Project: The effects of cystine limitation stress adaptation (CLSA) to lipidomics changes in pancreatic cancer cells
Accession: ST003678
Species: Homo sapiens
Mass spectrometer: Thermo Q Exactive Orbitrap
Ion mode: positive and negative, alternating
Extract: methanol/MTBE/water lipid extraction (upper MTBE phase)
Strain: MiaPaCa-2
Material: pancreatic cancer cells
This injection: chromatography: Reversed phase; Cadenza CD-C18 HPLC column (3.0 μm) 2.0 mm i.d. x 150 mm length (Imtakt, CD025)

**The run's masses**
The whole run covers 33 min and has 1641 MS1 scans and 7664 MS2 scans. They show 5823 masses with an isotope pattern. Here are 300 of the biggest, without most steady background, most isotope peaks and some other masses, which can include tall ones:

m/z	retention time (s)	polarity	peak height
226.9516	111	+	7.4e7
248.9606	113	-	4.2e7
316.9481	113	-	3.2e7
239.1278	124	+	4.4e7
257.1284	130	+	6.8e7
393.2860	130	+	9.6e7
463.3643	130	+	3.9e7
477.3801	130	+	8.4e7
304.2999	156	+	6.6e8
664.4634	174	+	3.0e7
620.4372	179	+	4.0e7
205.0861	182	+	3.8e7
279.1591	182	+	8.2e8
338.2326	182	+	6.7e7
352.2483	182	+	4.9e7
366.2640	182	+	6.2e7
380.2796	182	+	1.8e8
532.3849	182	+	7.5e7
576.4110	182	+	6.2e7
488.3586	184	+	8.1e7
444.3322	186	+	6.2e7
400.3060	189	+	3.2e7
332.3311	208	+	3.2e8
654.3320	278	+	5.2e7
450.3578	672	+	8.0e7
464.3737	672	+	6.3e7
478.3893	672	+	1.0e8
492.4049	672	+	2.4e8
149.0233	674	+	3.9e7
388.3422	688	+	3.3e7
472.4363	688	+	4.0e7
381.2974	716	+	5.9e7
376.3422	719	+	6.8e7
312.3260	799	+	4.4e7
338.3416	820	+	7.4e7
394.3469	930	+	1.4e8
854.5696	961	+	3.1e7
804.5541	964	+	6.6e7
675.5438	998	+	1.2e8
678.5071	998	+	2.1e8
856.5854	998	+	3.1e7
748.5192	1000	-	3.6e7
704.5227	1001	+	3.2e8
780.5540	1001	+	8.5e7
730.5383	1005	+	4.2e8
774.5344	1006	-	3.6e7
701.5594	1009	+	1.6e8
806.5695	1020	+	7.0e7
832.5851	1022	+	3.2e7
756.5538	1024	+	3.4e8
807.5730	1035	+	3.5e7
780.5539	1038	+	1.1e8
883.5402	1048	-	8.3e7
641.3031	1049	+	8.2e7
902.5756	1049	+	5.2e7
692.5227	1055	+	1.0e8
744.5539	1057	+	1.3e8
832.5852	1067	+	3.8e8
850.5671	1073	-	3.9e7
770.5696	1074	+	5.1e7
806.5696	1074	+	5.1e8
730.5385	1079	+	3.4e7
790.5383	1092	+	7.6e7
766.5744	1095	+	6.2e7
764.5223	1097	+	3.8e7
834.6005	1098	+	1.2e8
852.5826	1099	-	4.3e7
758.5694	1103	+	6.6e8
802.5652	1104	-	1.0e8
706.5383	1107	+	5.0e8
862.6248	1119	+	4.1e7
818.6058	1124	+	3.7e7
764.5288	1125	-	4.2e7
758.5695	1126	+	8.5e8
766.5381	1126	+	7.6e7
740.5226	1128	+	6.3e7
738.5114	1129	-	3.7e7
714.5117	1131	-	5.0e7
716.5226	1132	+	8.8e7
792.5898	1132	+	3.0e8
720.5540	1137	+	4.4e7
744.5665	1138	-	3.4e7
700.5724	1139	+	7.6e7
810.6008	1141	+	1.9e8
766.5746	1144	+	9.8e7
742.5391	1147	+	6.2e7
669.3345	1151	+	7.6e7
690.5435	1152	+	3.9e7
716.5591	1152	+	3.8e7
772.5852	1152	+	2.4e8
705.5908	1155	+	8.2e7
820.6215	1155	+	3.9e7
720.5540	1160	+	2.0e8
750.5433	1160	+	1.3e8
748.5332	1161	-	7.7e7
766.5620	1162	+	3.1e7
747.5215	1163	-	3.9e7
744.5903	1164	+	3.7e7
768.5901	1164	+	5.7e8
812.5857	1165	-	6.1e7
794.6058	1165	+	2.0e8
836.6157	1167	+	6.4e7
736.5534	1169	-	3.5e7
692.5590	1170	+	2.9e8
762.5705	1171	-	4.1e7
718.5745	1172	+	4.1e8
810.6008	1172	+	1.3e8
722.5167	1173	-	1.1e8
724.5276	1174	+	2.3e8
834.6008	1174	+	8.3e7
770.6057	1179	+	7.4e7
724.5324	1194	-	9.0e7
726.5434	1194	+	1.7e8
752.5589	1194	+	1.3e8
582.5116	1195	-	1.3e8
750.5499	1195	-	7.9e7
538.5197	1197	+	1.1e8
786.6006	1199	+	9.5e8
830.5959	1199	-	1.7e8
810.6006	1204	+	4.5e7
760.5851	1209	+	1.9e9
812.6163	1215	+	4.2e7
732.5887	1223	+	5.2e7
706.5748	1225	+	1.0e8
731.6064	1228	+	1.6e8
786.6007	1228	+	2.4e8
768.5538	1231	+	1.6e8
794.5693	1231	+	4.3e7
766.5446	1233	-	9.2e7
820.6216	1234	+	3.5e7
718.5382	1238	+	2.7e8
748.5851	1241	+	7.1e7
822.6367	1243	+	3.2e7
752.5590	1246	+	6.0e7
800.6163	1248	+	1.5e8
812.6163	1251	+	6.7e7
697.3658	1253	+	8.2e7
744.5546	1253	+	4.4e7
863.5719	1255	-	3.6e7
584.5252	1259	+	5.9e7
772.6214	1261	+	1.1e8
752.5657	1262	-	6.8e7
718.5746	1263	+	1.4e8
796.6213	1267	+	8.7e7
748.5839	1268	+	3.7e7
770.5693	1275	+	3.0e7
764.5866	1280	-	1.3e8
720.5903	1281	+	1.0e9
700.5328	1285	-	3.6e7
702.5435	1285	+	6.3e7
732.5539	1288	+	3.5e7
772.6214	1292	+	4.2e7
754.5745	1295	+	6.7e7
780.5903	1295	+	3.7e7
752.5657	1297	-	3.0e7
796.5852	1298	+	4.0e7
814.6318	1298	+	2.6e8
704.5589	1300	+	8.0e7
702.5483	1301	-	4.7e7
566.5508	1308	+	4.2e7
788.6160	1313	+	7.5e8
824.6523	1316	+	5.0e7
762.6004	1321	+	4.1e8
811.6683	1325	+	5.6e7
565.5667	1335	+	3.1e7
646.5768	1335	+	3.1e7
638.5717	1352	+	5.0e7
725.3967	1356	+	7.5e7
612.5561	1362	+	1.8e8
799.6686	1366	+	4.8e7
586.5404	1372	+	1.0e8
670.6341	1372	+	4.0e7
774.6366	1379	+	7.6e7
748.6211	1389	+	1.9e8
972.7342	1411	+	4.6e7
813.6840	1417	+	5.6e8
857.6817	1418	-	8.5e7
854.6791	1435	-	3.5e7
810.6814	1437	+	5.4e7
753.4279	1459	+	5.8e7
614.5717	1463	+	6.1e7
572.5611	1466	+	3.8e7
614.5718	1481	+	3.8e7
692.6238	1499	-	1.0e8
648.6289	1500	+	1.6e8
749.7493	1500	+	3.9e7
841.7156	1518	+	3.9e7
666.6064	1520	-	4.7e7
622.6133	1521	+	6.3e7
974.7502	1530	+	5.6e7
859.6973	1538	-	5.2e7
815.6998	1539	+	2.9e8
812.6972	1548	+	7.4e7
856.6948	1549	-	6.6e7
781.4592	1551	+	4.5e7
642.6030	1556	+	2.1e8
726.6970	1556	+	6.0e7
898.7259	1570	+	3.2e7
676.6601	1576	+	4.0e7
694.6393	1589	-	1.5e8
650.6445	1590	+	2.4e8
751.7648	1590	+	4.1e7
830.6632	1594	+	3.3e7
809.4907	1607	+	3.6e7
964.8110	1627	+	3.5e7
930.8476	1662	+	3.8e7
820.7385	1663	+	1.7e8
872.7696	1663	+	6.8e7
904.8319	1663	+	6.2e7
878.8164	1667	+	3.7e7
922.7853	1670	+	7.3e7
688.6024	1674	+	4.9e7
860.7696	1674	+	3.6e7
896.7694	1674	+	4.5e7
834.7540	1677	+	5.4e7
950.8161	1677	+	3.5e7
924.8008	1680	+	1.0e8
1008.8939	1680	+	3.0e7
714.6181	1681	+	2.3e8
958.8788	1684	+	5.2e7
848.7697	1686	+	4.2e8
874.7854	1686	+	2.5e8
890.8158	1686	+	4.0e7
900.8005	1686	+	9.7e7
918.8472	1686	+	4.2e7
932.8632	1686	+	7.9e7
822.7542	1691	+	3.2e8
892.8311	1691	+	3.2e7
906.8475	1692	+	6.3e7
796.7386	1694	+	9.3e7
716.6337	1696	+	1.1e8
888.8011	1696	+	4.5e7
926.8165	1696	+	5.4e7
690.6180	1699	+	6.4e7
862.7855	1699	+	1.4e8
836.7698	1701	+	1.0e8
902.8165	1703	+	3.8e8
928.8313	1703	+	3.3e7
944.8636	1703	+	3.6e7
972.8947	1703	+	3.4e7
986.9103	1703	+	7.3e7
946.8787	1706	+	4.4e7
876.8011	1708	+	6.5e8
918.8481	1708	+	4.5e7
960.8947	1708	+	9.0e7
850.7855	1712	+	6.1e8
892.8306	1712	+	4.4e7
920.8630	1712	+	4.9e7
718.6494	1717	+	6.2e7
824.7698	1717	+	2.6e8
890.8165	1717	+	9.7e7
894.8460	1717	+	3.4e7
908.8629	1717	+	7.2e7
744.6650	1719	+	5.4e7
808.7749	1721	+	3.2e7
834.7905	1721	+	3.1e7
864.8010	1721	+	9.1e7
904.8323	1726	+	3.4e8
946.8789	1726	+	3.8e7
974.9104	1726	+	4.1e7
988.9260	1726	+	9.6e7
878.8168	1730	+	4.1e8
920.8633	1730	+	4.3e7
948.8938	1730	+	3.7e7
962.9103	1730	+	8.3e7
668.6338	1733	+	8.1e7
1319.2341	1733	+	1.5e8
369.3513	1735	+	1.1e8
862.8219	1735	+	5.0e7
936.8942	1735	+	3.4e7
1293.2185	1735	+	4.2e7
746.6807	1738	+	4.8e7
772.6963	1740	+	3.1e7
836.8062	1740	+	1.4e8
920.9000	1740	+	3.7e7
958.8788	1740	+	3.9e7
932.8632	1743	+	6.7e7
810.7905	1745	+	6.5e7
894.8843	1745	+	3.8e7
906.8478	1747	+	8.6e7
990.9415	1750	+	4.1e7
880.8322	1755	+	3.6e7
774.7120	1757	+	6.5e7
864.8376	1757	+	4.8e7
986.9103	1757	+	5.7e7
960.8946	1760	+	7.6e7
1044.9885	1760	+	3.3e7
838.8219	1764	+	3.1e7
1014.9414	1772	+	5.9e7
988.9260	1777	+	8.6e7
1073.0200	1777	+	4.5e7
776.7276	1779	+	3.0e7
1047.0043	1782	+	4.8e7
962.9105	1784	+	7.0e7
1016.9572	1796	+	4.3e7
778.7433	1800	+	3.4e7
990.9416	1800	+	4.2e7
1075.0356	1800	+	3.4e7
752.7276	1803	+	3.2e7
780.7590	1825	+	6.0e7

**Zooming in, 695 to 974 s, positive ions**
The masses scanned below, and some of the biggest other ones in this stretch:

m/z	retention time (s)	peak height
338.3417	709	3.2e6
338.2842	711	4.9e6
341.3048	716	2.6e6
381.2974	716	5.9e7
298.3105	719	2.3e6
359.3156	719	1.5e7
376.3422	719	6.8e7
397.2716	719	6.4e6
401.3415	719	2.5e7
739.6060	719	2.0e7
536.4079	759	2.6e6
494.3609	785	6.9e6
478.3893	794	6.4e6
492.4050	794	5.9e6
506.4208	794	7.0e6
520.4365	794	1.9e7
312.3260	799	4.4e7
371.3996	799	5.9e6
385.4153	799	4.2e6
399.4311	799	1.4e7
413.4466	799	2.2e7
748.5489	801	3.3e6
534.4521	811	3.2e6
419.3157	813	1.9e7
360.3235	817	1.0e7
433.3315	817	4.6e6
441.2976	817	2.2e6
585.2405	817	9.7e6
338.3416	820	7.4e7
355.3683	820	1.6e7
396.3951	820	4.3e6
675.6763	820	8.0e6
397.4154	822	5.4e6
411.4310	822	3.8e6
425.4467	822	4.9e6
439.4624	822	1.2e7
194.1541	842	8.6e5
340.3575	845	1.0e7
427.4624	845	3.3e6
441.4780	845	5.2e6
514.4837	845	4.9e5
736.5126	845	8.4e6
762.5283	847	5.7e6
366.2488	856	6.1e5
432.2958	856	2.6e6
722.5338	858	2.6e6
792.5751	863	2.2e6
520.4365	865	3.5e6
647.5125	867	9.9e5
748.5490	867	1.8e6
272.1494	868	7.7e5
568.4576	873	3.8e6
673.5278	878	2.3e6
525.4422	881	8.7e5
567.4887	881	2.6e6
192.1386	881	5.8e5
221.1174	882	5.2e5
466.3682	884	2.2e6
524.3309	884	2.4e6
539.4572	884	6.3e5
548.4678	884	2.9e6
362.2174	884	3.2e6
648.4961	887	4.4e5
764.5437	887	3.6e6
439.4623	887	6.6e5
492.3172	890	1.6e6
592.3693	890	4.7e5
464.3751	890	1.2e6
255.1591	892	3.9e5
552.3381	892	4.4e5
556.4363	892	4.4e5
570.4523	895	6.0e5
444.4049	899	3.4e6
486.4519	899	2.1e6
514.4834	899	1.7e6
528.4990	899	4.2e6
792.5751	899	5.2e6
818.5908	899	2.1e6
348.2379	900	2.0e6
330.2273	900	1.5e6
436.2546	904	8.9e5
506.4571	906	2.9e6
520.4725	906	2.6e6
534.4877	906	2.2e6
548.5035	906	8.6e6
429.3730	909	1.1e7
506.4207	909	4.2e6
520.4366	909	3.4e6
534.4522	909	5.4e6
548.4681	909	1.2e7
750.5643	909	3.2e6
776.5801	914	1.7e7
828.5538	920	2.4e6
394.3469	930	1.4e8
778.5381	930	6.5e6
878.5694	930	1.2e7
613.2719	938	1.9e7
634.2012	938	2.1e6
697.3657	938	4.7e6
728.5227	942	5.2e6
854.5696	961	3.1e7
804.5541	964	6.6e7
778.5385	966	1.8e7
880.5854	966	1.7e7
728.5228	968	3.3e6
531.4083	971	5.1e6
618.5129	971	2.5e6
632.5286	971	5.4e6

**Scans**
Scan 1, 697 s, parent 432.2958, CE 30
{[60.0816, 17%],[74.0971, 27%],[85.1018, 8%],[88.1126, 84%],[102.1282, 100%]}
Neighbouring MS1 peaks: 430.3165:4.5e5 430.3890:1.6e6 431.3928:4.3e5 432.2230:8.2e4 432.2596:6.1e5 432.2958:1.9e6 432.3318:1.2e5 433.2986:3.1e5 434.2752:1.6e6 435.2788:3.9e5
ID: Tentative composition C22H42NO7+. Estimated probability 0.50.
Fragment ions:
- m/z 85.1018 C6H13+

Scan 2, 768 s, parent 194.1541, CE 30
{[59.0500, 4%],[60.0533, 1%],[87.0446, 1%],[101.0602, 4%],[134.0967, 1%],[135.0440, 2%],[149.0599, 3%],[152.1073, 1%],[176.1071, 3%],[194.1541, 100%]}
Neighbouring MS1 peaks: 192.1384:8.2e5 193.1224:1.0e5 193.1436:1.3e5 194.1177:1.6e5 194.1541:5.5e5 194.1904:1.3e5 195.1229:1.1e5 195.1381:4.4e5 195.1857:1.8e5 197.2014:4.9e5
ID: Tentative composition C12H20NO+.

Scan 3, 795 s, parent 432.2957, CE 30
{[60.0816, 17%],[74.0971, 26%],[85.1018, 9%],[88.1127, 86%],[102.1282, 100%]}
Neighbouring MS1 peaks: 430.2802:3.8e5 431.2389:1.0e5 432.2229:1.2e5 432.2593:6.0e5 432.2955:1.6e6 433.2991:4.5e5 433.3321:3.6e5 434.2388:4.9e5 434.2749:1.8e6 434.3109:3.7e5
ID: Tentative composition C22H42NO7+. Estimated probability 0.50.
Fragment ions:
- m/z 85.1018 C6H13+

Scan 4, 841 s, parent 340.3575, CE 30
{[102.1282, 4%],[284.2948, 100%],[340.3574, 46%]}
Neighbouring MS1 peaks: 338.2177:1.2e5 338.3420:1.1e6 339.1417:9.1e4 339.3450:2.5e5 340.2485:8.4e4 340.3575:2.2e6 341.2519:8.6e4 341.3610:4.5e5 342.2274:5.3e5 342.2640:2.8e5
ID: The ion is C22H46NO+. Estimated probability 0.98.
Fragment ions:
- m/z 102.1282 C6H16N+
- m/z 284.2948 C18H38NO+
- m/z 340.3574 C22H46NO+ (precursor)

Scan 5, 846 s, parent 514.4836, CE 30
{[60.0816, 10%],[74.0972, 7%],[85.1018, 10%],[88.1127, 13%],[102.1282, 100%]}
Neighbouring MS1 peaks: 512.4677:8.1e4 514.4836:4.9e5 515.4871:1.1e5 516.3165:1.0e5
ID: The ion is best explained as C31H64NO4+.
Fragment ions:
- m/z 60.0816 C3H10N+
- m/z 74.0972 C4H12N+
- m/z 85.1018 C6H13+
- m/z 88.1127 C5H14N+
- m/z 102.1282 C6H16N+

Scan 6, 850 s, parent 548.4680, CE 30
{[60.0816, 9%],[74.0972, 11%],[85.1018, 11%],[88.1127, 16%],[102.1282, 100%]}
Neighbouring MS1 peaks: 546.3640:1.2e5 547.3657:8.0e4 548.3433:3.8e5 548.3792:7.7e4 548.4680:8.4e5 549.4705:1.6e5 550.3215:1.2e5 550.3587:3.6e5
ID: Precursor ion composition C34H62NO4+; no structure assigned.
Fragment ions:
- m/z 60.0816 C3H10N+
- m/z 74.0972 C4H12N+
- m/z 85.1018 C6H13+
- m/z 88.1127 C5H14N+
- m/z 102.1282 C6H16N+

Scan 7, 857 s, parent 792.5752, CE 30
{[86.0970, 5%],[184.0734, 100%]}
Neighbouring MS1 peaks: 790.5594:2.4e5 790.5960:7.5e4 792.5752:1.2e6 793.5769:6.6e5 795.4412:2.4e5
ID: [M+H]+ of PC 34:1;O2, C42H82NO10P. Estimated probability 0.92.
Fragment ions:
- m/z 86.0970 C5H12N+
- m/z 184.0734 C5H15NO4P+

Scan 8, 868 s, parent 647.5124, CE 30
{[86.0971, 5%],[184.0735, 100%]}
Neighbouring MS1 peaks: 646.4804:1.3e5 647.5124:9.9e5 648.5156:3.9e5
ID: Level 3: SM 30:1;O2 | C35H71N2O6P | [M+H]+.
Fragment ions:
- m/z 86.0971 C5H12N+
- m/z 184.0735 C5H15NO4P+

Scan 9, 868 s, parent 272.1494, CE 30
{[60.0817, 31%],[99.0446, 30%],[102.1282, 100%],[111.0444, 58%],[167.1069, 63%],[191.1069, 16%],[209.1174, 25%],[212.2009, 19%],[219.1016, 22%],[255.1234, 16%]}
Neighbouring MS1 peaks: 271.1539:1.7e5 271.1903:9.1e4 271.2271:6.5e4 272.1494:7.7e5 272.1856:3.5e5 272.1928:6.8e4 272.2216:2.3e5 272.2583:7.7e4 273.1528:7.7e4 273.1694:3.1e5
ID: The ion is C13H22NO5+. Estimated probability 0.99.
Fragment ions:
- m/z 99.0446 C5H7O2+
- m/z 111.0444 C6H7O2+
- m/z 167.1069 C10H15O2+
- m/z 191.1069 C12H15O2+
- m/z 209.1174 C12H17O3+
- m/z 219.1016 C13H15O3+
- m/z 255.1234 C13H19O5+

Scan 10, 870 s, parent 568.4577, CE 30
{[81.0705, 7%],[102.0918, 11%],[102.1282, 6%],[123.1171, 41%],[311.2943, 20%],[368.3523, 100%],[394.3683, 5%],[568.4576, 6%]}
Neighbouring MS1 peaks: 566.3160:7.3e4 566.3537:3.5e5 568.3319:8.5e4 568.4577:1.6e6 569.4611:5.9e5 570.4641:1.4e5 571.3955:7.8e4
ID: The ion is C33H62NO6+. Estimated probability 0.99. Likely class: Fatty Acyls.
Fragment ions:
- m/z 81.0705 C6H9+
- m/z 102.0918 C5H12NO+
- m/z 102.1282 C6H16N+
- m/z 123.1171 C9H15+
- m/z 311.2943 C20H39O2+
- m/z 368.3523 C23H46NO2+
- m/z 394.3683 C25H48NO2+
- m/z 568.4576 C33H62NO6+ (precursor)

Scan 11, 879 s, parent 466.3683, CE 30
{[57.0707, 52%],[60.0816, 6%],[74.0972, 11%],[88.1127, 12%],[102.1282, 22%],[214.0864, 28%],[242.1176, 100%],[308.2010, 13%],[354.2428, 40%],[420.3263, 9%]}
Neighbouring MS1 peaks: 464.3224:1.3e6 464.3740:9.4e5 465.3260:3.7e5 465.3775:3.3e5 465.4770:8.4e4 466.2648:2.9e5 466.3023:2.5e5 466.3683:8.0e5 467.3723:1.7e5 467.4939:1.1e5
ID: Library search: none. Formula: undetermined. Low-mass fragments fit 102.1282 C6H16N+, 88.1127 C5H14N+, 74.0972 C4H12N+.

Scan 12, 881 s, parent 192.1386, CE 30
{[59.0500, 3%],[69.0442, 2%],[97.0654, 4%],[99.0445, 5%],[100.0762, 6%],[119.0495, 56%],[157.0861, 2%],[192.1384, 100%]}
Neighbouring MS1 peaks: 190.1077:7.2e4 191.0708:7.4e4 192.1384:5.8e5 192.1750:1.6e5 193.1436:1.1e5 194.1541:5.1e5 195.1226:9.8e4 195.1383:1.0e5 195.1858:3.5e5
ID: Likely DEET, CCN(CC)C(=O)c1cccc(C)c1 (C12H17NO, [M+H]+). Estimated probability 0.76. Likely class: Benzene and substituted derivatives.
Fragment ions:
- m/z 59.0500 C3H7O+
- m/z 97.0654 C6H9O+
- m/z 100.0762 C5H10NO+
- m/z 119.0495 C8H7O+
- m/z 192.1384 C12H18NO+ (precursor)
Candidates for C12H17NO [M+H]+, with the chance of each:
- 0.76 DEET, CCN(CC)C(=O)c1cccc(C)c1
- 0.04 N,N-diethyl-4-methylbenzamide, CCN(CC)C(=O)c1ccc(C)cc1
- 0.20 none of these

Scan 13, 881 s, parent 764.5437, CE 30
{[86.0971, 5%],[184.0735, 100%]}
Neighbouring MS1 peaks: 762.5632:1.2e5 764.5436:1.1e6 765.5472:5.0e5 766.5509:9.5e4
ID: Tentative composition C40H79NO10P+. Estimated probability 0.59. Likely class: Glycerophospholipids.
Fragment ions:
- m/z 86.0971 C5H12N+
- m/z 184.0735 C5H15NO4P+

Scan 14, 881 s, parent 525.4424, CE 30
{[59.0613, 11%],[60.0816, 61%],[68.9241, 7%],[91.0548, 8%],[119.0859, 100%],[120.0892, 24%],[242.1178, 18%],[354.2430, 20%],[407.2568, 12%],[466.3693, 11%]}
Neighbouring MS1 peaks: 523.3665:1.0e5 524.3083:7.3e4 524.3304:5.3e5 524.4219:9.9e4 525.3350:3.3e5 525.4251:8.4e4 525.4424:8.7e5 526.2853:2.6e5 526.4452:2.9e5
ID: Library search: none. Formula: undetermined. Precursor loses C3H9N to 466.3693. Low-mass fragments fit 119.0859 C9H11+, 91.0548 C7H7+.

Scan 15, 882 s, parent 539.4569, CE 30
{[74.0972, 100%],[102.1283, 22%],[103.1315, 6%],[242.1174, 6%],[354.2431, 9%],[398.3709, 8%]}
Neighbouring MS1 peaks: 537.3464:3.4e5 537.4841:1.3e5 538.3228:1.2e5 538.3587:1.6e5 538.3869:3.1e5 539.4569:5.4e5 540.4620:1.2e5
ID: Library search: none. Formula candidates: C35H59N2O2+ 0.76. The first would be C35H58N2O2 as [M+H]+. If C35H59N2O2+: assigned product ions: 354.2431 C23H32NO2+, 242.1174 C15H16NO2+, 102.1283 C6H16N+, 74.0972 C4H12N+.

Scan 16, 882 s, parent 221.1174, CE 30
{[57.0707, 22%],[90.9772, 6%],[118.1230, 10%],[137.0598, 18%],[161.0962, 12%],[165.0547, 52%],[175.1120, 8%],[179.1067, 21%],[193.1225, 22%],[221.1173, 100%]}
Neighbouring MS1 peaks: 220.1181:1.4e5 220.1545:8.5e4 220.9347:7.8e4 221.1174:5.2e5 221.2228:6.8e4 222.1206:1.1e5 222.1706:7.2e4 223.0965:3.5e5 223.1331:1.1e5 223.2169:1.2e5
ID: Ion C13H17O3+, likely [M+H]+ of C13H16O3; structure open. Estimated probability 0.80.
Fragment ions:
- m/z 57.0707 C4H9+
- m/z 137.0598 C8H9O2+
- m/z 161.0962 C11H13O+
- m/z 165.0547 C9H9O3+
- m/z 175.1120 C12H15O+
- m/z 179.1067 C11H15O2+
- m/z 193.1225 C12H17O2+
- m/z 221.1173 C13H17O3+ (precursor)

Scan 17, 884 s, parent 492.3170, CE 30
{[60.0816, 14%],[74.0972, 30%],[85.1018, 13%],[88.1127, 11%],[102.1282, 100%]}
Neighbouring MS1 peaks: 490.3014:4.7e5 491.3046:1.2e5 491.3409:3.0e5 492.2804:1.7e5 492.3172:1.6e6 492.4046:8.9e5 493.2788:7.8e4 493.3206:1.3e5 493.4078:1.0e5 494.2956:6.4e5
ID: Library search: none. Formula candidates: C24H46NO9+ 0.79. Low-mass fragments fit 102.1282 C6H16N+, 88.1127 C5H14N+, 85.1018 C6H13+, 74.0972 C4H12N+.

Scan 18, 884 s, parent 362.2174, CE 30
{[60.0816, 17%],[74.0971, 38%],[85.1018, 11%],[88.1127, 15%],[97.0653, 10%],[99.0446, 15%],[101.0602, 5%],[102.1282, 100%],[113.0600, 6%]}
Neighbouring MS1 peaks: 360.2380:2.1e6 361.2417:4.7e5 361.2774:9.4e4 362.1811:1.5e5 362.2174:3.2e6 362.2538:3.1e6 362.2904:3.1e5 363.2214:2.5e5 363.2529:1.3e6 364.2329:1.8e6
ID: Tentative composition C17H32NO7+. Estimated probability 0.88. The spectrum may be mixed.
Fragment ions:
- m/z 85.1018 C6H13+
- m/z 97.0653 C6H9O+
- m/z 99.0446 C5H7O2+
- m/z 101.0602 C5H9O2+
- m/z 113.0600 C6H9O2+

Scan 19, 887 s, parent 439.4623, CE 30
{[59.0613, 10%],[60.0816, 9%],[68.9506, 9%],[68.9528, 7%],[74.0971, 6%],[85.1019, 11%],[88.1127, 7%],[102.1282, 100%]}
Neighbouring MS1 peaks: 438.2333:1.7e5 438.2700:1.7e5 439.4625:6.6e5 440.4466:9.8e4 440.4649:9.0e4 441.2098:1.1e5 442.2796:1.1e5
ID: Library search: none. Formula candidates: C28H59N2O+ 0.36. Low-mass fragments fit 102.1282 C6H16N+, 88.1127 C5H14N+, 85.1019 C6H13+, 74.0971 C4H12N+.

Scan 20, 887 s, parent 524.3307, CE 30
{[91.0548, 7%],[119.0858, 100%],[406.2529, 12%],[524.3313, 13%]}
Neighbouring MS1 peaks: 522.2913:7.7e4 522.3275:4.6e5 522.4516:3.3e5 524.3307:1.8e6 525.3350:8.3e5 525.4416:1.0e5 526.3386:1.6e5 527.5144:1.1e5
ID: Ion C39H42N+, likely [M+H]+ of C39H41N; structure open. Estimated probability 0.76.
Fragment ions:
- m/z 91.0548 C7H7+
- m/z 119.0858 C9H11+
- m/z 406.2529 C30H32N+
- m/z 524.3313 C39H42N+ (precursor)

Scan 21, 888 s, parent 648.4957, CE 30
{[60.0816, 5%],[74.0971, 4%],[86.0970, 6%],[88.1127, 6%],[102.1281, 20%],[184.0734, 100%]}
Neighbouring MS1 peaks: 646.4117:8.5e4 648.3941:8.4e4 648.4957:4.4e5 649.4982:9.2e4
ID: Probably PC O-27:1, C35H70NO7P, as [M+H]+. Estimated probability 0.72.
Fragment ions:
- m/z 60.0816 C3H10N+
- m/z 74.0971 C4H12N+
- m/z 86.0970 C5H12N+
- m/z 88.1127 C5H14N+
- m/z 102.1281 C6H16N+
- m/z 184.0734 C5H15NO4P+

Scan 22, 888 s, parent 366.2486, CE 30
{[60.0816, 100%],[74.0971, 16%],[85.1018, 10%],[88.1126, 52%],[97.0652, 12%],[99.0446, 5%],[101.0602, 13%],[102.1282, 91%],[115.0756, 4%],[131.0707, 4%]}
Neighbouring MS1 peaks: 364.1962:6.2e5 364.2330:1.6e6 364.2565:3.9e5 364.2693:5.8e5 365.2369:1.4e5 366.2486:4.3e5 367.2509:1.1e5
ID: Tentative composition C17H36NO7+. Estimated probability 0.79.
Fragment ions:
- m/z 85.1018 C6H13+
- m/z 97.0652 C6H9O+
- m/z 99.0446 C5H7O2+
- m/z 101.0602 C5H9O2+
- m/z 115.0756 C6H11O2+
- m/z 131.0707 C6H11O3+

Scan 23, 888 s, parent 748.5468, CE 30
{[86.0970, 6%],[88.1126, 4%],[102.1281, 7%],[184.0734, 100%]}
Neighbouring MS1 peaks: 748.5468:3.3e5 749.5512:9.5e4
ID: Ion C40H79NO9P+, likely [M+H]+ of C40H78NO9P; structure open. Estimated probability 0.78. Likely class: Glycerophospholipids.
Fragment ions:
- m/z 86.0970 C5H12N+
- m/z 88.1126 C5H14N+
- m/z 102.1281 C6H16N+
- m/z 184.0734 C5H15NO4P+

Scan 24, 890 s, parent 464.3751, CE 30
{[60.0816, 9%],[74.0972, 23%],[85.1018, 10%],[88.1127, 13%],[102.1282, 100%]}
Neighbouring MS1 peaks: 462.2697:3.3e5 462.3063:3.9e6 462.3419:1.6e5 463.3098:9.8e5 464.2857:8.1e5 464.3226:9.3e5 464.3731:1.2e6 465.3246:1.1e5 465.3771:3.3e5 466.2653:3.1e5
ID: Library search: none. Formula candidates: C28H50NO4+ 0.61. If C28H50NO4+: peaks explained: 102.1282 C6H16N+, 88.1127 C5H14N+, 85.1018 C6H13+, 74.0972 C4H12N+, 60.0816 C3H10N+. The spectrum may be mixed.

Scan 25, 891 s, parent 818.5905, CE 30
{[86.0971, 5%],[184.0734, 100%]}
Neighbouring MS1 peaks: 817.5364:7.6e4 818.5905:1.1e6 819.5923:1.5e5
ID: A weak lead: PC 36:2;O2, C44H84NO10P, [M+H]+. Estimated probability 0.66.
Fragment ions:
- m/z 86.0971 C5H12N+
- m/z 184.0734 C5H15NO4P+

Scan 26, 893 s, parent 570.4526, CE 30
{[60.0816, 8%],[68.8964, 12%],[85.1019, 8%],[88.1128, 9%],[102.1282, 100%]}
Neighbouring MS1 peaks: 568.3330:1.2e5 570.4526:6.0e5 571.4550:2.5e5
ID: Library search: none. Formula: undetermined. Low-mass fragments fit 102.1282 C6H16N+, 88.1128 C5H14N+, 85.1019 C6H13+, 60.0816 C3H10N+.

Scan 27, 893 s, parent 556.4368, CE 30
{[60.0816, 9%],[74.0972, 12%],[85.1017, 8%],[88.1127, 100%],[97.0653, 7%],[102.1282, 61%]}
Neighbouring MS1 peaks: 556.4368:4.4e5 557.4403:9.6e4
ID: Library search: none. Formula: undetermined. Low-mass fragments fit 102.1282 C6H16N+, 97.0653 C6H9O+, 88.1127 C5H14N+, 85.1017 C6H13+, 74.0972 C4H12N+, 60.0816 C3H10N+.

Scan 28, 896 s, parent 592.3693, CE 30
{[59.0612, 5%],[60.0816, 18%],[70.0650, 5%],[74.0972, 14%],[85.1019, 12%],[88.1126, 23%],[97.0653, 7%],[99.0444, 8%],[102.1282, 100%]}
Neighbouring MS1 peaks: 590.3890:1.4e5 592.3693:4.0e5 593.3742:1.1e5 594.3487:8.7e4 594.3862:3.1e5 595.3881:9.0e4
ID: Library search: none. Formula candidates: C29H54NO11+ 0.76. If C29H54NO11+: fragments: 99.0444 C5H7O2+, 97.0653 C6H9O+, 85.1019 C6H13+.

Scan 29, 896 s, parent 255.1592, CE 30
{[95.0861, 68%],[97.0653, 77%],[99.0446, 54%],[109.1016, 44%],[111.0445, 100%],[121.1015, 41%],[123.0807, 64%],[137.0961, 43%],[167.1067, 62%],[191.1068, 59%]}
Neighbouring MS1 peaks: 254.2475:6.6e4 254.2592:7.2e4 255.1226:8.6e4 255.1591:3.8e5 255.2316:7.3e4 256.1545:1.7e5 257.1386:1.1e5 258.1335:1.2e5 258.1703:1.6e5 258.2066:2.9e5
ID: Ion C14H23O4+, likely [M+H]+ of C14H22O4; structure open. Estimated probability 0.77.
Fragment ions:
- m/z 95.0861 C7H11+
- m/z 97.0653 C6H9O+
- m/z 99.0446 C5H7O2+
- m/z 109.1016 C8H13+
- m/z 111.0445 C6H7O2+
- m/z 121.1015 C9H13+
- m/z 123.0807 C8H11O+
- m/z 137.0961 C9H13O+
- m/z 167.1067 C10H15O2+
- m/z 191.1068 C12H15O2+

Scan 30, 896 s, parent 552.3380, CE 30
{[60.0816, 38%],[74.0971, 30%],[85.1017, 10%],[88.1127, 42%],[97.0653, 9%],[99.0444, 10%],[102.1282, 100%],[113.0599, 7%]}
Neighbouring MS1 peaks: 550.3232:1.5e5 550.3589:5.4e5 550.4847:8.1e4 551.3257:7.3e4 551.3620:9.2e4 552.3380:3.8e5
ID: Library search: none. Formula: undetermined. Low-mass fragments fit 113.0599 C6H9O2+, 102.1282 C6H16N+, 99.0444 C5H7O2+, 97.0653 C6H9O+, 88.1127 C5H14N+, 85.1017 C6H13+, 74.0971 C4H12N+.

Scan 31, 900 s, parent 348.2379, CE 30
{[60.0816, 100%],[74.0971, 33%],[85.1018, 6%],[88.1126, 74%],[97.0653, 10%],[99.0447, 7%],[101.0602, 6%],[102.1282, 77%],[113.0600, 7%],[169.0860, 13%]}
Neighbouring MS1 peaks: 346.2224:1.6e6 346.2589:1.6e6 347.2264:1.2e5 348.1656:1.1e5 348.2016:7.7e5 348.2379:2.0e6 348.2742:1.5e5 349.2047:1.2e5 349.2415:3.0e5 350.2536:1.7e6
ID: Tentative composition C17H34NO6+. Estimated probability 0.85.
Fragment ions:
- m/z 85.1018 C6H13+
- m/z 97.0653 C6H9O+
- m/z 99.0447 C5H7O2+
- m/z 101.0602 C5H9O2+
- m/z 113.0600 C6H9O2+
- m/z 169.0860 C9H13O3+

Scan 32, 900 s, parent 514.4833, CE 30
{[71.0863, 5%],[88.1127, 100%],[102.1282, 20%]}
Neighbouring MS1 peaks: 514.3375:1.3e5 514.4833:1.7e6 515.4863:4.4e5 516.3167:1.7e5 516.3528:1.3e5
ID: Tentative composition C31H64NO4+. The call may need more than this one scan. Estimated probability 0.73.
Fragment ions:
- m/z 71.0863 C5H11+

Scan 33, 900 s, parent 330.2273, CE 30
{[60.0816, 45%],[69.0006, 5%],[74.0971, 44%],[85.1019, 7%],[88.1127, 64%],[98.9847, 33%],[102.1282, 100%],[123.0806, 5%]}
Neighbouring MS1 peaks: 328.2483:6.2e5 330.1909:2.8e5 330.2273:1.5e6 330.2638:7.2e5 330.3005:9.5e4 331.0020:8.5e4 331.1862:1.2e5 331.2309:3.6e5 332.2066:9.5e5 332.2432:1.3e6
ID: Tentative composition C17H32NO5+. This ion alone may not settle the call. Estimated probability 0.84.
Fragment ions:
- m/z 60.0816 C3H10N+
- m/z 74.0971 C4H12N+
- m/z 85.1019 C6H13+
- m/z 88.1127 C5H14N+
- m/z 102.1282 C6H16N+
- m/z 123.0806 C8H11O+

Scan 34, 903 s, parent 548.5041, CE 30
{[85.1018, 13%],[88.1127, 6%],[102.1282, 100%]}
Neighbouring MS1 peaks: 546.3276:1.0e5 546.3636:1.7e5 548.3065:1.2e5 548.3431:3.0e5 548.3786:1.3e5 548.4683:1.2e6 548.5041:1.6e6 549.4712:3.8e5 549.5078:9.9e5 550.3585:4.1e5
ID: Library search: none. Formula candidates: C35H66NO3+ 0.90. The first would be C35H65NO3 as [M+H]+. If C35H66NO3+: assigned product ions: 102.1282 C6H16N+, 88.1127 C5H14N+, 85.1018 C6H13+. The spectrum may be mixed.

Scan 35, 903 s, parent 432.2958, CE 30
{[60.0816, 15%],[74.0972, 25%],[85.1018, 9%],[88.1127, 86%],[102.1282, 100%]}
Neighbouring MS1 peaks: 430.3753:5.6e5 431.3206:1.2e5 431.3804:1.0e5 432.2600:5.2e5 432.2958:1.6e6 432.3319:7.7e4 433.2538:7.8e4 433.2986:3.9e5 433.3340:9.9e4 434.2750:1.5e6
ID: Tentative composition C22H42NO7+. Estimated probability 0.50.
Fragment ions:
- m/z 85.1018 C6H13+

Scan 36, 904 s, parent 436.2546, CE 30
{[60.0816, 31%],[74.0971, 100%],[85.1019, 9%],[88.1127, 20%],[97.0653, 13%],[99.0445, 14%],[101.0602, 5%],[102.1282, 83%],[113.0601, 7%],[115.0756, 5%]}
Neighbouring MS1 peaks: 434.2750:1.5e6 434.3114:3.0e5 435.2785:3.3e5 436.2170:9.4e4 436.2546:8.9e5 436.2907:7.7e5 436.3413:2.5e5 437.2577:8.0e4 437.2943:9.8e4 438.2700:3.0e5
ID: Tentative composition C20H38NO9+. The call may need more than this one scan. Estimated probability 0.59. The spectrum may be mixed.
Fragment ions:
- m/z 85.1019 C6H13+
- m/z 97.0653 C6H9O+
- m/z 99.0445 C5H7O2+
- m/z 101.0602 C5H9O2+
- m/z 113.0601 C6H9O2+
- m/z 115.0756 C6H11O2+

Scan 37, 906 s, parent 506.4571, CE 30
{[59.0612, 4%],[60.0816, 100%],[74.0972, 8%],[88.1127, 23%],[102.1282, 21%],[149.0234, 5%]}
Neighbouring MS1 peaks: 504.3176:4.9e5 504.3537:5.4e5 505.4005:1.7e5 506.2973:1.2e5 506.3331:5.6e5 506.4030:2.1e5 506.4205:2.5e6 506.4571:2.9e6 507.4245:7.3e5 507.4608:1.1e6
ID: Tentative composition C32H60NO3+. Estimated probability 0.73. The spectrum may be mixed.
Fragment ions:
- m/z 60.0816 C3H10N+
- m/z 74.0972 C4H12N+
- m/z 88.1127 C5H14N+
- m/z 102.1282 C6H16N+

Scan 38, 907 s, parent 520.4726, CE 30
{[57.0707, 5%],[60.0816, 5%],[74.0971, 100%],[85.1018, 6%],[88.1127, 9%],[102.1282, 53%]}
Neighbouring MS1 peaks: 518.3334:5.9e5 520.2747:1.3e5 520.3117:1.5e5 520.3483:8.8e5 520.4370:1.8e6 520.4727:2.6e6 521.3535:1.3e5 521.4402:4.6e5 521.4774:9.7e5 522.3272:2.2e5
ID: Tentative composition C33H62NO3+. Estimated probability 0.73. The spectrum may be mixed.
Fragment ions:
- m/z 57.0707 C4H9+
- m/z 85.1018 C6H13+

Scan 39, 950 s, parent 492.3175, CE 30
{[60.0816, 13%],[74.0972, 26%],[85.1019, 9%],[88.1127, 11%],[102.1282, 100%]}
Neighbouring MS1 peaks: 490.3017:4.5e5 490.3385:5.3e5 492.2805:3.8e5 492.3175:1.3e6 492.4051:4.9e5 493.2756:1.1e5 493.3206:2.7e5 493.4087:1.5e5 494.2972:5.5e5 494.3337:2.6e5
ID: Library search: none. Formula candidates: C24H46NO9+ 0.78. Low-mass fragments fit 102.1282 C6H16N+, 88.1127 C5H14N+, 85.1019 C6H13+, 74.0972 C4H12N+.

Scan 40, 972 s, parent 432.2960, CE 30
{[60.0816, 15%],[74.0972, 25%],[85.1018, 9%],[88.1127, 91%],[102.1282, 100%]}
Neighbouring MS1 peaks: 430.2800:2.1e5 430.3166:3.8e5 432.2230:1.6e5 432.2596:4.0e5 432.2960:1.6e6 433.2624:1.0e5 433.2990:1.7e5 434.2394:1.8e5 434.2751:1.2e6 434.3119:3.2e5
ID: Tentative composition C22H42NO7+. Estimated probability 0.50.
Fragment ions:
- m/z 85.1018 C6H13+

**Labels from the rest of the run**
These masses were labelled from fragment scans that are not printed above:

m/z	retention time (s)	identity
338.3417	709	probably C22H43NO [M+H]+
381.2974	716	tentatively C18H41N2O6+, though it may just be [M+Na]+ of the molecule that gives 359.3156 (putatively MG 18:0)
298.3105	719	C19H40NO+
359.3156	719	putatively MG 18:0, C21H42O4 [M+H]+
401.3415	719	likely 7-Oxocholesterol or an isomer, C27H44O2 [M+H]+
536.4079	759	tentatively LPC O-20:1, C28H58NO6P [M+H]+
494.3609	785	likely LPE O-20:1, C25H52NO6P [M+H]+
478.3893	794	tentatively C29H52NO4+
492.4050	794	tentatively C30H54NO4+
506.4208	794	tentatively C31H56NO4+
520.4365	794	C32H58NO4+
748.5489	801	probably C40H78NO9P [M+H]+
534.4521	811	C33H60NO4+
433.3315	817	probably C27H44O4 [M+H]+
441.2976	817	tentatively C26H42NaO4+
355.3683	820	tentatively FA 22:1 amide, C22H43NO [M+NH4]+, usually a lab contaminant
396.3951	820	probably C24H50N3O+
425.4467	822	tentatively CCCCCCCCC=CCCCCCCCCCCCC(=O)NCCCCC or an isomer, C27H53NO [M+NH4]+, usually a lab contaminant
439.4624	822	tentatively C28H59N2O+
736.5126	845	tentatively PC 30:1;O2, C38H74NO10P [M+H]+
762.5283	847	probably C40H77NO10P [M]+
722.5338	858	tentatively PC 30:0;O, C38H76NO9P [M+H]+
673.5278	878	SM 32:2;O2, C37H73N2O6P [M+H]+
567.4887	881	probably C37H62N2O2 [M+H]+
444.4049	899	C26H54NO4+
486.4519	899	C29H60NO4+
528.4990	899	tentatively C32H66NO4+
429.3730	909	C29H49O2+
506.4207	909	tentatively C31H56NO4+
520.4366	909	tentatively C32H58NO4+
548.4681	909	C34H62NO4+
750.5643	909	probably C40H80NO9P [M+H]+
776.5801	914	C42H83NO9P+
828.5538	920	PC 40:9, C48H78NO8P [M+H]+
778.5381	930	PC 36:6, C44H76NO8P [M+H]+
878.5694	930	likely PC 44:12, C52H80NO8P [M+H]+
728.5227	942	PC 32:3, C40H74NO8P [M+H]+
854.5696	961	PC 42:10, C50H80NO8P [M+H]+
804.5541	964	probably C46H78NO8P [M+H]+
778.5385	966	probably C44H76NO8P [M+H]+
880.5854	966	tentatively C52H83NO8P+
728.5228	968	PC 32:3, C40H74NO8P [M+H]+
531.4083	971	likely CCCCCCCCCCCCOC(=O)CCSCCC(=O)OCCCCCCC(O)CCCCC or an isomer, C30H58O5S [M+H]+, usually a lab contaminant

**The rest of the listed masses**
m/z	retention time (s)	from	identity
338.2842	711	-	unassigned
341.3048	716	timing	probably [M+H-H2O]+ of the molecule that gives 359.3156 (putatively MG 18:0)
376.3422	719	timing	probably [M+NH4]+ of the molecule that gives 359.3156 (putatively MG 18:0)
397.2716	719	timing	probably [M+K]+ of the molecule that gives 359.3156 (putatively MG 18:0)
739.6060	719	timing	probably [2M+Na]+ of the molecule that gives 359.3156 (putatively MG 18:0)
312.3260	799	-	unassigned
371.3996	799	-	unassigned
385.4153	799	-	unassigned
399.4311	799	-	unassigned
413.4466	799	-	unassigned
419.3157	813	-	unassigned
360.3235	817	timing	probably [M+Na]+ of the molecule that gives 355.3683 (tentatively FA 22:1 amide), usually a lab contaminant
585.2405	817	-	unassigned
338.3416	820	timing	probably [M+H]+ of the molecule that gives 355.3683 (tentatively FA 22:1 amide), usually a lab contaminant
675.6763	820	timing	probably [2M+H]+ of the molecule that gives 355.3683 (tentatively FA 22:1 amide), usually a lab contaminant
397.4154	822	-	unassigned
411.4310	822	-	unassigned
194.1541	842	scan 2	tentatively C12H20NO+
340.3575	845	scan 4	C22H46NO+
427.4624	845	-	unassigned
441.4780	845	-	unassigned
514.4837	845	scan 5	C31H64NO4+
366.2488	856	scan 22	tentatively C17H36NO7+
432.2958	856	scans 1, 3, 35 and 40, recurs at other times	tentatively C22H42NO7+ (perhaps background, or a peak's tail)
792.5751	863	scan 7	PC 34:1;O2, C42H82NO10P [M+H]+
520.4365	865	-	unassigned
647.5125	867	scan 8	SM 30:1;O2, C35H71N2O6P [M+H]+
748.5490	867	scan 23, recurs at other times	probably C40H78NO9P [M+H]+ (perhaps background, or a peak's tail)
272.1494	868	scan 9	C13H22NO5+
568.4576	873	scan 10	C33H62NO6+
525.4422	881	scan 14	unassigned
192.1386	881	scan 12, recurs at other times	likely DEET, C12H17NO [M+H]+ (perhaps background, or a peak's tail)
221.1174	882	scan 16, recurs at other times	probably C13H16O3 [M+H]+ (perhaps background, or a peak's tail)
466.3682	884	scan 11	unassigned
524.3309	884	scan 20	probably C39H41N [M+H]+
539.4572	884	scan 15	unassigned
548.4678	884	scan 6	C34H62NO4+
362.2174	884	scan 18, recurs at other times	tentatively C17H32NO7+ (the spectrum may be mixed) (perhaps background, or a peak's tail)
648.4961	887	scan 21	likely PC O-27:1, C35H70NO7P [M+H]+
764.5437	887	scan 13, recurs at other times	tentatively C40H79NO10P+ (perhaps background, or a peak's tail)
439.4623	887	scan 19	unassigned
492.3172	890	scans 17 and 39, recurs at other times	unassigned (perhaps background, or a peak's tail)
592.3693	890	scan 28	unassigned
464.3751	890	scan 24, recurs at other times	unassigned (perhaps background, or a peak's tail)
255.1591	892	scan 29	probably C14H22O4 [M+H]+
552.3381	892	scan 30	unassigned
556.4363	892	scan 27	unassigned
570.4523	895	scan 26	unassigned
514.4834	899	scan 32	tentatively C31H64NO4+
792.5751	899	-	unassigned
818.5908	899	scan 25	tentatively PC 36:2;O2, C44H84NO10P [M+H]+
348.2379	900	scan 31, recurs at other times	tentatively C17H34NO6+ (perhaps background, or a peak's tail)
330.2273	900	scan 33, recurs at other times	tentatively C17H32NO5+ (perhaps background, or a peak's tail)
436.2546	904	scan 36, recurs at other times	tentatively C20H38NO9+ (the spectrum may be mixed) (perhaps background, or a peak's tail)
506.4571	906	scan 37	tentatively C32H60NO3+ (the spectrum may be mixed)
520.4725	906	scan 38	tentatively C33H62NO3+ (the spectrum may be mixed)
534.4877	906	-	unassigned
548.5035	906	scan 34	unassigned
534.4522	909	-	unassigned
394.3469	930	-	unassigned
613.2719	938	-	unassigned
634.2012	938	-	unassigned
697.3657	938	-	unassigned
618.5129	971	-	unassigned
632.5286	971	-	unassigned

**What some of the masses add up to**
- At 719 s, 5 masses probably come from one molecule, putatively MG 18:0 (C21H42O4): 359.3156 [M+H]+, 376.3422 [M+NH4]+, 397.2716 [M+K]+, 341.3048 [M+H-H2O]+ and 739.6060 [2M+Na]+.
- At 820 s, 4 masses probably come from one molecule, tentatively FA 22:1 amide (C22H43NO), usually a lab contaminant: 355.3683 [M+NH4]+, 338.3416 [M+H]+, 360.3235 [M+Na]+ and 675.6763 [2M+H]+.